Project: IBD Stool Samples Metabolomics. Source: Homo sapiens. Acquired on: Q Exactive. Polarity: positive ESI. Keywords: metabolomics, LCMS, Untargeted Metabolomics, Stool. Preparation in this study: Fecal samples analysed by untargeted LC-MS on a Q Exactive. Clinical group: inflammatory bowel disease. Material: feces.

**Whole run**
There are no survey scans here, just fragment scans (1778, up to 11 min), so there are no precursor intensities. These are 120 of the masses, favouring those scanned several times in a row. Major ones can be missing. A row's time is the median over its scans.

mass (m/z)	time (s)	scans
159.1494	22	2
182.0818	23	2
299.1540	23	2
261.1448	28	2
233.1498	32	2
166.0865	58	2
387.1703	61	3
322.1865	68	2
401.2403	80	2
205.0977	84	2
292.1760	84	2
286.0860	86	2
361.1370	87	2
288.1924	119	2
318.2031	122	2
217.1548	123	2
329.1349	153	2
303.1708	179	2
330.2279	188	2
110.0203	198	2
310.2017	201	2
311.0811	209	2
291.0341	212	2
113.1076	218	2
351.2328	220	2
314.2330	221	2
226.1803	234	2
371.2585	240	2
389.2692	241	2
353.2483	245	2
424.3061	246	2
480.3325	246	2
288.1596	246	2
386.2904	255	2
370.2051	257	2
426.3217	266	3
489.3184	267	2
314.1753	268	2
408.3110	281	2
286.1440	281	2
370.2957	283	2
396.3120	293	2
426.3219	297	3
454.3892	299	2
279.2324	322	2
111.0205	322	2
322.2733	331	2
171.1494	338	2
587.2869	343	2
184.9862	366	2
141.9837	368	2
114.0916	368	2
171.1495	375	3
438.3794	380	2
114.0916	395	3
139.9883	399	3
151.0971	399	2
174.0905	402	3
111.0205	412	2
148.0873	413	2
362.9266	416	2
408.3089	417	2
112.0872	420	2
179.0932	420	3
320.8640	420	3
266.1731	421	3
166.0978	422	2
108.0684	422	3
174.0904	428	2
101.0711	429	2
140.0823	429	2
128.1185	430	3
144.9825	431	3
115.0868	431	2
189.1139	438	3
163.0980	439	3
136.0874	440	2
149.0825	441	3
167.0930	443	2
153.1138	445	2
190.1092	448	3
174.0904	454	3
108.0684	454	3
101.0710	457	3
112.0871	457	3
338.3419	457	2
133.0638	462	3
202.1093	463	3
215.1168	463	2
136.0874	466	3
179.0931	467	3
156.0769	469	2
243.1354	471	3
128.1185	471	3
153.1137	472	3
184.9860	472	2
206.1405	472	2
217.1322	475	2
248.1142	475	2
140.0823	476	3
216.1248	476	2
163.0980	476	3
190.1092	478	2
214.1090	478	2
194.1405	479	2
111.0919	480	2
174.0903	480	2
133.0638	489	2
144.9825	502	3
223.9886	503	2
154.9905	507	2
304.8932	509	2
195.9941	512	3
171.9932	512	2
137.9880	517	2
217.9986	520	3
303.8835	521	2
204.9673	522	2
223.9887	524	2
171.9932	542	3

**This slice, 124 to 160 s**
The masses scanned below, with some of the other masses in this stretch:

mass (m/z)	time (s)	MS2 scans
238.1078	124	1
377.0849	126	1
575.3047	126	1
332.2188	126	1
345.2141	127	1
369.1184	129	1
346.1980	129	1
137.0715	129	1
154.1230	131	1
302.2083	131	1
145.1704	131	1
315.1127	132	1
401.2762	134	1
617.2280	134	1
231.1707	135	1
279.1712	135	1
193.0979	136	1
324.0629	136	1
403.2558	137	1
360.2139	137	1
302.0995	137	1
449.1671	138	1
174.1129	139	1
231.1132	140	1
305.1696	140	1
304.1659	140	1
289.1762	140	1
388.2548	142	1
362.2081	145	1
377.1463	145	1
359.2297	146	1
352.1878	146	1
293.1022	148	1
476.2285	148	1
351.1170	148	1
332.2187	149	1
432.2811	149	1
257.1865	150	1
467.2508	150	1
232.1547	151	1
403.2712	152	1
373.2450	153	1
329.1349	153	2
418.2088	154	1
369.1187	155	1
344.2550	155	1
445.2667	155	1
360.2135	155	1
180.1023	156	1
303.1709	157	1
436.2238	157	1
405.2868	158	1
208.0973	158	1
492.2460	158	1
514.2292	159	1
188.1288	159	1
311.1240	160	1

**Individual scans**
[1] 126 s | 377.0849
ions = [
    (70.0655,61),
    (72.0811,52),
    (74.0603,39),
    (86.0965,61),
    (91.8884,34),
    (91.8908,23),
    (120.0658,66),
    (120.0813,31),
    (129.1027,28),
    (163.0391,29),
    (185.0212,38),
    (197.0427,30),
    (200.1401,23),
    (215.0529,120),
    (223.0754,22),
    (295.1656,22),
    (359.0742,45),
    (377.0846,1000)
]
Neutral losses: H2O to 359.0742. Fragments with one fitting formula: 120.0658 C4H10NO3+, 86.0965 C5H12N+, 74.0603 C3H8NO+, 72.0811 C4H10N+, 70.0655 C4H8N+.

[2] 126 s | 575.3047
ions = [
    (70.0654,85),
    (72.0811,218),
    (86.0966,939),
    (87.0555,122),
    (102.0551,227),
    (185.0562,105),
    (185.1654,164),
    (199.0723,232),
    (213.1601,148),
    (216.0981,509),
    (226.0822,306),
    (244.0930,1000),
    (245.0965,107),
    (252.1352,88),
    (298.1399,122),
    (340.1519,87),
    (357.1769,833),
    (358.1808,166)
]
Likely formula C24H42N6O10 ([M+H]+, ion C24H43N6O10+).

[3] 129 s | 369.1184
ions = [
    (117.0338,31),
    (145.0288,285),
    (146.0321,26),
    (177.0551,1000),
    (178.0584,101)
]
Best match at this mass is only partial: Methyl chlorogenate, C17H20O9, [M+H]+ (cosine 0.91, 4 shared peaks).

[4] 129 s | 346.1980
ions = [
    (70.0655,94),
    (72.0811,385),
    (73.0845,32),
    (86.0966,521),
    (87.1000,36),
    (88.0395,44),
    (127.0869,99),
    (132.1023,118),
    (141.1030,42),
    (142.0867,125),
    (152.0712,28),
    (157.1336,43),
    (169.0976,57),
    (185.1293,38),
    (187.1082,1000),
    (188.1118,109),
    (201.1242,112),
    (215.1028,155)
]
Likely formula C15H27N3O6 ([M+H]+, ion C15H28N3O6+). Likely class: Polypeptides.
Chance of each structure for C15H27N3O6 [M+H]+:
Val-Asp-Ile, CCC(C)C(NC(=O)C(CC(=O)O)NC(=O)C(N)C(C)C)C(=O)O, p=9%
Val-Asp-Leu, CC(C)CC(NC(=O)C(CC(=O)O)NC(=O)C(N)C(C)C)C(=O)O, p=7%
not listed, p=84%

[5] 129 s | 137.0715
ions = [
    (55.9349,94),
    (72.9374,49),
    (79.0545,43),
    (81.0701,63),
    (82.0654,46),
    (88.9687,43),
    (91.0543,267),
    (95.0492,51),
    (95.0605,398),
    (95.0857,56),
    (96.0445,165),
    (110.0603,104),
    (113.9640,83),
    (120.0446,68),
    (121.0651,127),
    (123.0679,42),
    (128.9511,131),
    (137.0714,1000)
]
Composition C7H9N2O+; not identified further.

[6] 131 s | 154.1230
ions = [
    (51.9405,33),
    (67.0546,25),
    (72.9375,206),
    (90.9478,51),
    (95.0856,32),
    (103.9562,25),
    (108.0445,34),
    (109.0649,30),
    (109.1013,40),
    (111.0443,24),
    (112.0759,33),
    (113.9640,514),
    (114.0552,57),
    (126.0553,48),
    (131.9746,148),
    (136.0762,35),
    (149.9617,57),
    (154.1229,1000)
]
Ion formula probably C9H16NO+. This scan alone may not settle the call.

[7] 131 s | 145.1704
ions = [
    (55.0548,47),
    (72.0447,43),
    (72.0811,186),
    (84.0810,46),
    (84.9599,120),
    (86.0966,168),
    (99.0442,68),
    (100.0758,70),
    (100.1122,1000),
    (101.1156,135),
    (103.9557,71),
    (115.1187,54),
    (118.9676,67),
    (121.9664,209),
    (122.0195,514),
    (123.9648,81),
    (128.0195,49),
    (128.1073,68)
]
Likely formula C8H20N2 ([M+H]+, ion C8H21N2+). Likely class: Organonitrogen compounds.

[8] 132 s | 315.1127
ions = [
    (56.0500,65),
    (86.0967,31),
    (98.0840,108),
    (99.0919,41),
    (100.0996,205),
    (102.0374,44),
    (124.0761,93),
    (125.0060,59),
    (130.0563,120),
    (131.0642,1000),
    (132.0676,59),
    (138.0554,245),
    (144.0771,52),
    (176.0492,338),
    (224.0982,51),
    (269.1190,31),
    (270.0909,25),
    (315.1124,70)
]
Formula candidates: C12H19N4O4S+ 0.31. Fragments with one fitting formula: 144.0771 C5H10N3O2+, 138.0554 C7H8NO2+, 124.0761 C7H10NO+, 56.0500 C3H6N+.

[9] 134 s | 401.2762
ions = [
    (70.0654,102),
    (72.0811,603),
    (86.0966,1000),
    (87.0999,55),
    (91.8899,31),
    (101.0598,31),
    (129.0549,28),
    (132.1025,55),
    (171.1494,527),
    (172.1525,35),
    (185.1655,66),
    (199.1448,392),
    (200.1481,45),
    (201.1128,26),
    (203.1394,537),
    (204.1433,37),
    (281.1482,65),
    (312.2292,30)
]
Likely formula C19H36N4O5 ([M+H]+, ion C19H37N4O5+).
Chance of each structure for C19H36N4O5 [M+H]+:
CCC(C)C(NC(=O)C(NC(=O)C(N)C(C)C)C(C)C)C(=O)NC(C)C(=O)O, p=13%
CCC(C)C(NC(=O)C(C)NC(=O)C(NC(=O)C(N)C(C)C)C(C)C)C(=O)O (in silico), p=6%
CC(C)CC(NC(=O)C(C)NC(=O)C(NC(=O)C(N)C(C)C)C(C)C)C(=O)O (in silico), p=5%
not listed, p=76%

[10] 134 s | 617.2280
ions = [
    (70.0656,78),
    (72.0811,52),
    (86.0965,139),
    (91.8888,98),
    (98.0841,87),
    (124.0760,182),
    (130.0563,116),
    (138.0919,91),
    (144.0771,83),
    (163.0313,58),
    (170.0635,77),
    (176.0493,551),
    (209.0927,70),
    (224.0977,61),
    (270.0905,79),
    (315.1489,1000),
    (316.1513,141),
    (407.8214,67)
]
Fragments with one fitting formula: 144.0771 C5H10N3O2+, 138.0919 C8H12NO+, 124.0760 C7H10NO+, 86.0965 C5H12N+, 70.0656 C4H8N+.

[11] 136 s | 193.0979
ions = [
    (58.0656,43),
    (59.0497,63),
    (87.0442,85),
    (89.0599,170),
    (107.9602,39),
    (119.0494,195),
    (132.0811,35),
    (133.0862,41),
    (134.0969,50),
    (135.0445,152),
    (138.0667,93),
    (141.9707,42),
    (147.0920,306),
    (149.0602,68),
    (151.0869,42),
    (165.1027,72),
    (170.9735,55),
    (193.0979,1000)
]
Likely formula C10H12N2O2 ([M+H]+, ion C10H13N2O2+).

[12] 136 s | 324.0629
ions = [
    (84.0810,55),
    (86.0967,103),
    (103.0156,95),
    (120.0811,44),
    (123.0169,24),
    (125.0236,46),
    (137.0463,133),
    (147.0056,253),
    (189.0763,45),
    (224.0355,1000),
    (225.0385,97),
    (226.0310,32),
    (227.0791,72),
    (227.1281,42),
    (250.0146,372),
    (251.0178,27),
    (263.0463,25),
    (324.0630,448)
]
Fragments with one fitting formula: 137.0463 C5H5N4O+, 86.0967 C5H12N+, 84.0810 C5H10N+.

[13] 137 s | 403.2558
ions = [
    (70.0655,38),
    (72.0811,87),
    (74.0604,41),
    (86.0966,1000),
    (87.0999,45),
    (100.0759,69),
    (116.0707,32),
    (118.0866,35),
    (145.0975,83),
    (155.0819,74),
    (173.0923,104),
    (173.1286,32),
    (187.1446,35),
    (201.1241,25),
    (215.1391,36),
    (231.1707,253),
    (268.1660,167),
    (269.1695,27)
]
Likely formula C18H34N4O6 ([M+H]+, ion C18H35N4O6+).

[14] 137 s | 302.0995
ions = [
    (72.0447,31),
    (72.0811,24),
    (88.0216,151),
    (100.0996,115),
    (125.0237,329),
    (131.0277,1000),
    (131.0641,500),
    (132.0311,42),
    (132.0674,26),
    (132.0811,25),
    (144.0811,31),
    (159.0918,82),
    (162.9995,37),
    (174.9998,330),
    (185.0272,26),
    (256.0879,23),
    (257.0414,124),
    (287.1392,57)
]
Ion formula probably C12H20N3O2S2+.

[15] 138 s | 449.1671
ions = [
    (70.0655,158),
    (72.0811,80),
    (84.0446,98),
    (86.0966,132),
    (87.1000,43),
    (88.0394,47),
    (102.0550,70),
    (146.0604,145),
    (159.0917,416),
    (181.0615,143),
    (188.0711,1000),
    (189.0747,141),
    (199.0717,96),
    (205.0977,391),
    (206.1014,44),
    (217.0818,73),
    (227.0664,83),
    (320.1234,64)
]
Likely NC(CCC(=O)O)C(=O)NC(CC(=O)O)C(=O)NC(Cc1c[nH]c2ccccc12)C(=O)O or a close isomer (C20H24N4O8, [M+H]+). Likely class: Polypeptides.

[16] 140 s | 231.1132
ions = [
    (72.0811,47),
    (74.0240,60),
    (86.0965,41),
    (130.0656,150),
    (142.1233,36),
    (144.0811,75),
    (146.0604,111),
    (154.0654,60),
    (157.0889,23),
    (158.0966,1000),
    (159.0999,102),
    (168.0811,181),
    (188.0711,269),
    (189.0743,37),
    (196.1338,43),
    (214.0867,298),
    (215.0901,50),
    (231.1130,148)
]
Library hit: Tetrahydroharman-3-carboxylic acid; C13H14N2O2; [M+H]+; CC1NC(C(=O)O)Cc2c1[nH]c1ccccc21. Belongs to Alkaloids and derivatives / Harmala alkaloids.

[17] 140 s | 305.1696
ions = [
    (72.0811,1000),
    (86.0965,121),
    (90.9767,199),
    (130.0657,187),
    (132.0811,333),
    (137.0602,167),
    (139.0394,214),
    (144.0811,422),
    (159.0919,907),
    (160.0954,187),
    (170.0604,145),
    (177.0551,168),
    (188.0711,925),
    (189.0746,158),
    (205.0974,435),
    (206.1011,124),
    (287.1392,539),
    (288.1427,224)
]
Ion formula probably C16H22N3O3+. The selected precursor is its M+1 isotope peak.

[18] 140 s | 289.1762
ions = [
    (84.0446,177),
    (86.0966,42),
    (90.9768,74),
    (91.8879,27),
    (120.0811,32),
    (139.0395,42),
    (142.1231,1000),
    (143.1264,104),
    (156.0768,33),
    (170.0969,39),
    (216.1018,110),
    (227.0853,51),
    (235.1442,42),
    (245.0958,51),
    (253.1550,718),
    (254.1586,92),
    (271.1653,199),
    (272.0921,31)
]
Likely formula C13H24N2O5 ([M+H]+, ion C13H25N2O5+). Likely class: Carboxylic acids and derivatives.

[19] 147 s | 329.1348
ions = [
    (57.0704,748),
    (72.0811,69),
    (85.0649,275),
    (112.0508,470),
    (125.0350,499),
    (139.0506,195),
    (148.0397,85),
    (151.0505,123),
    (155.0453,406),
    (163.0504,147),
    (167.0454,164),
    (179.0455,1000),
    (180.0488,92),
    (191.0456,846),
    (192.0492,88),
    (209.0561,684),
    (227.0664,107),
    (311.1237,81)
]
Likely formula C14H20N2O7 ([M+H]+, ion C14H21N2O7+).

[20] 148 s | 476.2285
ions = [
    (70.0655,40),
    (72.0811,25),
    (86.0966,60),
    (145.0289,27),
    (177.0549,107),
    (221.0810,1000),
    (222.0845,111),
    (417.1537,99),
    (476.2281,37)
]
Ion formula probably C25H34NO8+.

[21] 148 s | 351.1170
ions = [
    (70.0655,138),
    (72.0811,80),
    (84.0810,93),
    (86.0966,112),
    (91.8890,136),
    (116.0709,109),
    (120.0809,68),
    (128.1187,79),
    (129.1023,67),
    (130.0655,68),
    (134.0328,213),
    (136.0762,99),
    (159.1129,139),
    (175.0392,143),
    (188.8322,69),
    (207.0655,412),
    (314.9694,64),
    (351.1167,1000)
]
Comes out with scan 19, and together they fit one molecule, C14H20N2O7, as [M+H]+ there and [M+Na]+ here. The ion is then C14H20N2NaO7+.

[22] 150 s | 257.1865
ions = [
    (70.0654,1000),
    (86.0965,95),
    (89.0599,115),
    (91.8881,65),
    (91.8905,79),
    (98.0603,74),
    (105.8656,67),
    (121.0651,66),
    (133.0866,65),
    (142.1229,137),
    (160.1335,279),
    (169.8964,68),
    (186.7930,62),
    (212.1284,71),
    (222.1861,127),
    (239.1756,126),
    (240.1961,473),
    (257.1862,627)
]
Ion formula probably C13H25N2O3+. Likely class: Carboxylic acids and derivatives.
Chance of each structure for C13H24N2O3 [M+H]+:
CC(C)CC(CNC(=O)C1CCCN1)CC(=O)O, p=14%
not listed, p=86%

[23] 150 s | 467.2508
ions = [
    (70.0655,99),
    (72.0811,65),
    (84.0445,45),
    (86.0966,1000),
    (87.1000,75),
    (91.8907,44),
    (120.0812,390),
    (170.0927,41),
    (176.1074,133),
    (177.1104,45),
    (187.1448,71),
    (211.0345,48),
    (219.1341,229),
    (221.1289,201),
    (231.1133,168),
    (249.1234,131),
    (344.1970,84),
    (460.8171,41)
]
Likely formula C22H34N4O7 ([M+H]+, ion C22H35N4O7+). Likely class: Polypeptides.
Chance of each structure for C22H34N4O7 [M+H]+:
CCC(C)C(NC(=O)C(NC(=O)C(N)Cc1ccccc1)C(C)O)C(=O)NC(CO)C(=O)O (in silico), p=15%
not listed, p=85%

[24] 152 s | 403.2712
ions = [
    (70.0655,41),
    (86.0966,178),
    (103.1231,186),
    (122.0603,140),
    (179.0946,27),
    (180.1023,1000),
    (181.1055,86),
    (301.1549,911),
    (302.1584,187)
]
Formula candidates: C22H35N4O3+ 0.49. Fragments with one fitting formula: 122.0603 C7H8NO+, 103.1231 C5H15N2+, 86.0966 C5H12N+.

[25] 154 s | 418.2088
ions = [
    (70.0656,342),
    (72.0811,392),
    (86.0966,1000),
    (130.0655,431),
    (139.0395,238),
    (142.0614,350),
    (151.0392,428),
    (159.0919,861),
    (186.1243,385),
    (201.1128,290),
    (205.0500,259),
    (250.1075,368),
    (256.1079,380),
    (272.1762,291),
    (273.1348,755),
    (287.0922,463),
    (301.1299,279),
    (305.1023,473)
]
Likely formula C20H27N5O5 ([M+H]+, ion C20H28N5O5+).
Chance of each structure for C20H27N5O5 [M+H]+:
CC(C)C(NC(=O)C(Cc1c[nH]c2ccccc12)NC(=O)C(N)CC(N)=O)C(=O)O, p=20%
CC(C)C(NC(=O)C(CC(N)=O)NC(=O)C(N)Cc1c[nH]c2ccccc12)C(=O)O, p=8%
not listed, p=72%

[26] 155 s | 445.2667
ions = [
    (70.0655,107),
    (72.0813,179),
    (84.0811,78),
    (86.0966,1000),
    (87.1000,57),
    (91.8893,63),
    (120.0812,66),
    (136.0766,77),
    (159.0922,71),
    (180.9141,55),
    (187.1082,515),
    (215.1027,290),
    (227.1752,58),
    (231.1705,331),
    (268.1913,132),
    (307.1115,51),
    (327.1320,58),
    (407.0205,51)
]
Likely formula C20H36N4O7 ([M+H]+, ion C20H37N4O7+). Likely class: Polypeptides.
Chance of each structure for C20H36N4O7 [M+H]+:
CC(C)CC(NC(=O)C(NC(=O)C(N)CC(=O)O)C(C)C)C(=O)NC(C(=O)O)C(C)C (in silico), p=16%
CCC(C)C(NC(=O)C(NC(=O)C(N)CC(=O)O)C(C)C)C(=O)NC(C(=O)O)C(C)C (in silico), p=3%
not listed, p=81%

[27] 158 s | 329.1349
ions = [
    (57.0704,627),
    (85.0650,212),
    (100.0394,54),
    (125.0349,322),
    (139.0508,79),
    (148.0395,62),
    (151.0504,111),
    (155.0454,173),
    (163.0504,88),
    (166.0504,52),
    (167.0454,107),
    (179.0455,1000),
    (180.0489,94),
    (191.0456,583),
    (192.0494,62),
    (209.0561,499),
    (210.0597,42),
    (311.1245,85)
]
Likely formula C14H20N2O7 ([M+H]+, ion C14H21N2O7+).

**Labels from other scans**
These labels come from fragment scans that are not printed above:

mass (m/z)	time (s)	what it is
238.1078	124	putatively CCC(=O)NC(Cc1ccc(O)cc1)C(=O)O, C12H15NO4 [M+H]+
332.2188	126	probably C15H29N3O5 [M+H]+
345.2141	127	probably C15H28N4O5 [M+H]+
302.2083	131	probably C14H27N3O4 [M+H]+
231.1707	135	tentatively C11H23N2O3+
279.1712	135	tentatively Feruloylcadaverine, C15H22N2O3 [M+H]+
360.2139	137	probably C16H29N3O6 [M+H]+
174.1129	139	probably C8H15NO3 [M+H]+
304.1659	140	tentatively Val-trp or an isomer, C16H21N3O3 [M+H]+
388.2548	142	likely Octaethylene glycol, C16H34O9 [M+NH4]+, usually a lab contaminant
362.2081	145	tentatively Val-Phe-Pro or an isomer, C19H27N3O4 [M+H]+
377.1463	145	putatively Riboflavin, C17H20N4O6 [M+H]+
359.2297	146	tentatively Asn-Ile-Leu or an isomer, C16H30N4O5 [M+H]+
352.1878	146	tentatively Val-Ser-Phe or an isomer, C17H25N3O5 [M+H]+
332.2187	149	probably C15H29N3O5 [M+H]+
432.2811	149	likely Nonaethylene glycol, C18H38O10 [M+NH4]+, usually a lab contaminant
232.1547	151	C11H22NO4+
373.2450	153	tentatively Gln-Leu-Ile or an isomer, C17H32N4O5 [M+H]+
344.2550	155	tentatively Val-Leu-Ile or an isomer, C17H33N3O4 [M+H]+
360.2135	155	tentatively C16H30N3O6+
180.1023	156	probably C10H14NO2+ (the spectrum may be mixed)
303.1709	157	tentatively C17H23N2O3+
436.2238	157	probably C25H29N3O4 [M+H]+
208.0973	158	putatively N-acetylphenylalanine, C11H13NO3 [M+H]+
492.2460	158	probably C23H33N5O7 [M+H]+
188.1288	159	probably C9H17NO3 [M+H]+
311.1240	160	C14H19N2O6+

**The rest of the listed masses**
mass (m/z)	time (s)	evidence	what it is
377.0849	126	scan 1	unknown
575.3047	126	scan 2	probably C24H42N6O10 [M+H]+
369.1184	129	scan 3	unknown
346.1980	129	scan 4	probably C15H27N3O6 [M+H]+
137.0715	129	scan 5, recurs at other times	C7H9N2O+ (perhaps background, or a peak's tail)
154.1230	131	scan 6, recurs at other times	tentatively C9H16NO+ (perhaps background, or a peak's tail)
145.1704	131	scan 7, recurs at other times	probably C8H20N2 [M+H]+ (perhaps background, or a peak's tail)
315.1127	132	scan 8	unknown
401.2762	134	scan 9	probably C19H36N4O5 [M+H]+
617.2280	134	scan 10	unknown
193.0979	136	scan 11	probably C10H12N2O2 [M+H]+
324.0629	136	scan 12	unknown
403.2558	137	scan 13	probably C18H34N4O6 [M+H]+
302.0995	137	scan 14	tentatively C12H20N3O2S2+
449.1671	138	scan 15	likely NC(CCC(=O)O)C(=O)NC(CC(=O)O)C(=O)NC(Cc1c[nH]c2ccccc12)C(=O)O or an isomer, C20H24N4O8 [M+H]+
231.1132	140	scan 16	putatively Tetrahydroharman-3-carboxylic acid, C13H14N2O2 [M+H]+
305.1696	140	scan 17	perhaps an isotope peak of C16H22N3O3+
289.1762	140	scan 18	probably C13H24N2O5 [M+H]+
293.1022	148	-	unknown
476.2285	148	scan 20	tentatively C25H34NO8+
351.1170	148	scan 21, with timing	probably [M+Na]+ of the molecule that gives 329.1349 (C14H20N2O7)
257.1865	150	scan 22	tentatively C13H25N2O3+
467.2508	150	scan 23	probably C22H34N4O7 [M+H]+
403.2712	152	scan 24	unknown
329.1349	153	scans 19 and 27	probably C14H20N2O7 [M+H]+
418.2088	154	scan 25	probably C20H27N5O5 [M+H]+
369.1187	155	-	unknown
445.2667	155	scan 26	probably C20H36N4O7 [M+H]+
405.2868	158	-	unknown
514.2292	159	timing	probably [M+Na]+ of the molecule that gives 492.2460 (C23H33N5O7)

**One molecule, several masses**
- At 153 s, 2 masses probably come from one molecule, C14H20N2O7: 329.1349 [M+H]+ and 351.1170 [M+Na]+.
- At 158 s, 2 masses probably come from one molecule, C23H33N5O7: 492.2460 [M+H]+ and 514.2292 [M+Na]+.